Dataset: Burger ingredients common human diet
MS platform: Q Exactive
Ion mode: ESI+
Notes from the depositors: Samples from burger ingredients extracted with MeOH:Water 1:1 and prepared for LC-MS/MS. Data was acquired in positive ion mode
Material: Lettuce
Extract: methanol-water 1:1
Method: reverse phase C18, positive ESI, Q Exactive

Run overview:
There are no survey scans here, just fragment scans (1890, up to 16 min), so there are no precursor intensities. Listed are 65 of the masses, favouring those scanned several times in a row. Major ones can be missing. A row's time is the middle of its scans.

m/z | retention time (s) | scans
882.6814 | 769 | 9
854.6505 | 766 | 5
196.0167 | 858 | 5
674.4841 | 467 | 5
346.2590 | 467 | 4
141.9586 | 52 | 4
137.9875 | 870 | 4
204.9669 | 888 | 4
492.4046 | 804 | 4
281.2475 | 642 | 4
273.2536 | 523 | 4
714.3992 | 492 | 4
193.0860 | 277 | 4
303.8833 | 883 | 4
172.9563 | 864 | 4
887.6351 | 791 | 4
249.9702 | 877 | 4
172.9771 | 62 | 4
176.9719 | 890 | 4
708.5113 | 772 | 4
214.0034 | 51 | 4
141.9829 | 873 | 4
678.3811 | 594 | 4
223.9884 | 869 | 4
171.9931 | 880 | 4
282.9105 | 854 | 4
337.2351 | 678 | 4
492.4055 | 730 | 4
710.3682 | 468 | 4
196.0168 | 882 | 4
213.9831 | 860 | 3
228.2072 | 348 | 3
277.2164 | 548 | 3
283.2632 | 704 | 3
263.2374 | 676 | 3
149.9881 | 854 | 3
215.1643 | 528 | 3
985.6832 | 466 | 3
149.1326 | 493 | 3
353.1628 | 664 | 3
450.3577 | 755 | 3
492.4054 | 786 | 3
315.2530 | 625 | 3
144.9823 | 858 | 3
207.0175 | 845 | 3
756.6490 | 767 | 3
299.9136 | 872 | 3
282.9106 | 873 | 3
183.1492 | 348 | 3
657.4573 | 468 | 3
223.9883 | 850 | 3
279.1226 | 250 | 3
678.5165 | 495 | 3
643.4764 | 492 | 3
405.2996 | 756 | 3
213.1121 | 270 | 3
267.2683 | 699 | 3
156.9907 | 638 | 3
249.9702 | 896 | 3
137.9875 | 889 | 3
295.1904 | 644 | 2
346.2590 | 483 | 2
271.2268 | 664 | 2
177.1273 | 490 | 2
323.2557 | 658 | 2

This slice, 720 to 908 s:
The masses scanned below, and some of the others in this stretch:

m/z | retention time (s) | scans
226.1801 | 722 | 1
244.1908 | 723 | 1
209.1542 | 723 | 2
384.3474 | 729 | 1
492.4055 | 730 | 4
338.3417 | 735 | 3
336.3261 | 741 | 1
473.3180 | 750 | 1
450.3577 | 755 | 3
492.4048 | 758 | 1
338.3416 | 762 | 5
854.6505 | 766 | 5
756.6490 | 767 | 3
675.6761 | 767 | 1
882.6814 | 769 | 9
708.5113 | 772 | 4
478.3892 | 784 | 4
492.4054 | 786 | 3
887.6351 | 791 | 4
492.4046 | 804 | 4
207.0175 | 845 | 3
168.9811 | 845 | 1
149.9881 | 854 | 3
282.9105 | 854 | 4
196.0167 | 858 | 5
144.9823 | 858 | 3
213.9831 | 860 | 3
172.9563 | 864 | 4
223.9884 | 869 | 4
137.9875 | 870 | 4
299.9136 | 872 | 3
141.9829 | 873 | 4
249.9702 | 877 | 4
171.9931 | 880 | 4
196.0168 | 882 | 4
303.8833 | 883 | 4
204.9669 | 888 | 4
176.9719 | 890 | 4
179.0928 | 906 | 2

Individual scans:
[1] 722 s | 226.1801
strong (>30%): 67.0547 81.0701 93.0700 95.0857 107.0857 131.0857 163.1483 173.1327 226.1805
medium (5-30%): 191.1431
The ion is C13H24NO2+.
Peak formulas, by exact mass: 67.0547: C5H7+; 81.0701: C6H9+; 93.0700: C7H9+; 95.0857: C7H11+; 107.0857: C8H11+; 131.0857: C10H11+; 163.1483: C12H19+ (loss of CH5NO2); 173.1327: C13H17+ (loss of 2 H2O + NH3); 191.1431: C13H19O+ (loss of H2O + NH3); 226.1805: precursor

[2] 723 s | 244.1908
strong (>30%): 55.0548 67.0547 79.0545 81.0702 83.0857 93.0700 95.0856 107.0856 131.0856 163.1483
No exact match. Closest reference: Brassylic acid, O=C(O)CCCCCCCCCCCC(=O)O ([M+H]+ 245.1747), shifted by -0.9840 (+HN -O). Formula C13H25NO3, [M+H]+. Reads as O replaced by NH (such as acid to amide). The link is tentative.
Peak formulas, by exact mass: 55.0548: C4H7+; 67.0547: C5H7+; 79.0545: C6H7+; 81.0702: C6H9+; 83.0857: C6H11+; 93.0700: C7H9+; 95.0856: C7H11+; 107.0856: C8H11+; 131.0856: C10H11+; 163.1483: C12H19+

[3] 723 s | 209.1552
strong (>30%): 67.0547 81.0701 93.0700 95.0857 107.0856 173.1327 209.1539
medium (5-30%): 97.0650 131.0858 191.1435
Low-mass fragments fit 107.0856 C8H11+, 97.0650 C6H9O+, 95.0857 C7H11+, 93.0700 C7H9+, 81.0701 C6H9+, 67.0547 C5H7+.

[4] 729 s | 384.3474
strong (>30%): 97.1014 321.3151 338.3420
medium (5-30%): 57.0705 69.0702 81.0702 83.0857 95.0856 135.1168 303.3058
C23H46NO3+; most likely C23H45NO3 as [M+H]+. No structure assigned.
Structure candidates for C23H45NO3 [M+H]+, most likely first: 14% 23-amino-23-oxotricosanoic acid, NC(=O)CCCCCCCCCCCCCCCCCCCCCC(=O)O; 86% none of these
Peak formulas, by exact mass: 57.0705: C4H9+; 69.0702: C5H9+; 81.0702: C6H9+; 83.0857: C6H11+; 95.0856: C7H11+; 97.1014: C7H13+; 135.1168: C10H15+; 303.3058: C22H39+; 321.3151: C22H41O+ (loss of CH5NO2); 338.3420: C22H44NO+ (loss of CH2O2)

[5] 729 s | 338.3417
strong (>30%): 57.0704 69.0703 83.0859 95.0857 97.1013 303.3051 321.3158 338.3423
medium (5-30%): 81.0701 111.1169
The ion is C22H44NO+. Likely class: Fatty Acyls.
Peak formulas, by exact mass: 57.0704: C4H9+; 69.0703: C5H9+; 81.0701: C6H9+; 83.0859: C6H11+; 95.0857: C7H11+; 97.1013: C7H13+; 111.1169: C8H15+; 303.3051: C22H39+ (loss of H2O + NH3); 321.3158: C22H41O+ (loss of NH3); 338.3423: precursor

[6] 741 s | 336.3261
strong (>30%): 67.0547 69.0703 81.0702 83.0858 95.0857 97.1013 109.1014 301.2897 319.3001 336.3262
C22H42NO+; most likely C22H41NO as [M+H]+. No structure assigned.
Peak formulas, by exact mass: 67.0547: C5H7+; 69.0703: C5H9+; 81.0702: C6H9+; 83.0858: C6H11+; 95.0857: C7H11+; 97.1013: C7H13+; 109.1014: C8H13+; 301.2897: C22H37+ (loss of H2O + NH3); 319.3001: C22H39O+ (loss of NH3); 336.3262: precursor

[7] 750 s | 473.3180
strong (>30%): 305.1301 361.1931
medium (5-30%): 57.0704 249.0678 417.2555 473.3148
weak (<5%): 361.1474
C29H46O3P+; most likely C29H45O3P as [M+H]+. No structure assigned. Likely class: Benzene and substituted derivatives.
Structure candidates for C29H45O3P [M+H]+, most likely first: 25% CC(C)(C)c1ccc(OP(C)(=O)Oc2ccc(C(C)(C)C)cc2C(C)(C)C)c(C(C)(C)C)c1; 14% bis(2,4-ditert-butylphenyl) methyl phosphite, COP(Oc1ccc(C(C)(C)C)cc1C(C)(C)C)Oc1ccc(C(C)(C)C)cc1C(C)(C)C; 11% Cc1cc(C(C)(C)C)c(OP(O)Oc2ccc(C(C)(C)C)cc2C(C)(C)C)c(C(C)(C)C)c1; 50% none of these
Peak formulas, by exact mass: 57.0704: C4H9+; 249.0678: C13H14O3P+; 305.1301: C17H22O3P+; 361.1931: C21H30O3P+; 417.2555: C25H38O3P+ (loss of C4H8); 473.3148: precursor

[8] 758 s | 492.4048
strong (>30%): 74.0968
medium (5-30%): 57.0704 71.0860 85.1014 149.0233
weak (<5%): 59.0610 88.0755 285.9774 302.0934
The ion is C30H54NO4+. Likely class: Benzene and substituted derivatives.
Peak formulas, by exact mass: 57.0704: C4H9+; 71.0860: C5H11+; 85.1014: C6H13+; 149.0233: C8H5O3+

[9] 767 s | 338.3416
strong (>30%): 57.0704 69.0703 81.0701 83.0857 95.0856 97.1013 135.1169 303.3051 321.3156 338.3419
The ion is C22H44NO+. Likely class: Fatty Acyls. Possibly formed in the source.
Peak formulas, by exact mass: 57.0704: C4H9+; 69.0703: C5H9+; 81.0701: C6H9+; 83.0857: C6H11+; 95.0856: C7H11+; 97.1013: C7H13+; 135.1169: C10H15+; 303.3051: C22H39+ (loss of H2O + NH3); 321.3156: C22H41O+ (loss of NH3); 338.3419: precursor

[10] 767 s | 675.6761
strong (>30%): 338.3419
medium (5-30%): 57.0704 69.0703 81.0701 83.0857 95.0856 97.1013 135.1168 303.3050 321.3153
The ion is C44H87N2O2+. Likely class: Fatty Acyls.
Peak formulas, by exact mass: 57.0704: C4H9+; 69.0703: C5H9+; 81.0701: C6H9+; 83.0857: C6H11+; 95.0856: C7H11+; 97.1013: C7H13+; 135.1168: C10H15+; 303.3050: C22H39+; 321.3153: C22H41O+; 338.3419: C22H44NO+

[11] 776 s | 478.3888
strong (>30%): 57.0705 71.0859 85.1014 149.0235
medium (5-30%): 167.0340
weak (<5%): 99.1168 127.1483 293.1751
C29H52NO4+; most likely C29H48O4 as [M+NH4]+. No structure assigned. Likely class: Benzene and substituted derivatives.
Structure candidates for C29H48O4 [M+NH4]+, most likely first: 16% 1-O-decyl 2-O-undecyl benzene-1,2-dicarboxylate, CCCCCCCCCCCOC(=O)c1ccccc1C(=O)OCCCCCCCCCC; 4% CC(C)CCCCCCCCOC(=O)c1ccccc1C(=O)OCCCCCCCC(C)C; 80% none of these
Peak formulas, by exact mass: 57.0705: C4H9+; 71.0859: C5H11+; 85.1014: C6H13+; 149.0235: C8H5O3+; 167.0340: C8H7O4+

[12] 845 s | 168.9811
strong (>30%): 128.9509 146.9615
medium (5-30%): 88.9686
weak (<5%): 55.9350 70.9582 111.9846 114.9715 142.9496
Likely inorganic or metal-containing ion.

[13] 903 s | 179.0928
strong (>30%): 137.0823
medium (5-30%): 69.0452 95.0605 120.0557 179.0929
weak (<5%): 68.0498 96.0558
The ion is C8H11N4O+.
Peak formulas, by exact mass: 69.0452: C3H5N2+; 95.0605: C5H7N2+ (loss of C3H4N2O); 96.0558: C4H6N3+ (loss of C4H5NO); 120.0557: C6H6N3+ (loss of C2H5NO); 137.0823: C6H9N4+ (loss of C2H2O); 179.0929: precursor

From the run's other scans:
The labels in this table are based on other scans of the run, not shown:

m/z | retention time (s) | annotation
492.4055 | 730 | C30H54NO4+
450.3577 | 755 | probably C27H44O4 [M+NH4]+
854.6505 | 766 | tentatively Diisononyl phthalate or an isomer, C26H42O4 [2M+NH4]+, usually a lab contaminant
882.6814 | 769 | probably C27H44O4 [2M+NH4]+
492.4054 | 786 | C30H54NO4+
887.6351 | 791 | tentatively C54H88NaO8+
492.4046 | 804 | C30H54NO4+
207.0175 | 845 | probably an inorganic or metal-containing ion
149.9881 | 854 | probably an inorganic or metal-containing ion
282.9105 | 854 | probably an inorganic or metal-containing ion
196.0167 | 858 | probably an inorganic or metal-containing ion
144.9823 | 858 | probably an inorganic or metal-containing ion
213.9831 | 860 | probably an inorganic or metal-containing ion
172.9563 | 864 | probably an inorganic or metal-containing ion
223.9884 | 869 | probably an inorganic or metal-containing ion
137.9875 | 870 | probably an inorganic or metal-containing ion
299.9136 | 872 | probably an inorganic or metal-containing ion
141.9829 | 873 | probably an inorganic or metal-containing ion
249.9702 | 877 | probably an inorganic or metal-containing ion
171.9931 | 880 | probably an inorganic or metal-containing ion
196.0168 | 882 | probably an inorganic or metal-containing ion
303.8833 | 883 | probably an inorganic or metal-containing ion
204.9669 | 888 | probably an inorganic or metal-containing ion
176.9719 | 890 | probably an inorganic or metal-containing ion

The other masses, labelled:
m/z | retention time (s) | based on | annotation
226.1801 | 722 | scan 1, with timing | probably [M+H-H2O]+ of the molecule that gives 244.1908 (C13H25NO3)
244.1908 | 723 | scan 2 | probably C13H25NO3 [M+H]+
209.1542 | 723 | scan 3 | unknown
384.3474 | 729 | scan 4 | probably C23H45NO3 [M+H]+
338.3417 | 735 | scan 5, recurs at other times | C22H44NO+ (perhaps background, or a peak's tail)
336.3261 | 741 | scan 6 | probably C22H41NO [M+H]+
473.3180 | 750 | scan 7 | probably C29H45O3P [M+H]+
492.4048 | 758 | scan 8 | C30H54NO4+
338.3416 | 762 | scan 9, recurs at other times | C22H44NO+ (perhaps background, or a peak's tail)
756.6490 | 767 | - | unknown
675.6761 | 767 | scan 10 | C44H87N2O2+
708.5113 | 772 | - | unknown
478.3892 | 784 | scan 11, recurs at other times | probably C29H48O4 [M+NH4]+ (perhaps background, or a peak's tail)
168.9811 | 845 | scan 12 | probably an inorganic or metal-containing ion
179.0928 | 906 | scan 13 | C8H11N4O+

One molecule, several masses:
- At 723 s, 2 masses probably come from one molecule, C13H25NO3: 244.1908 [M+H]+ and 226.1801 [M+H-H2O]+.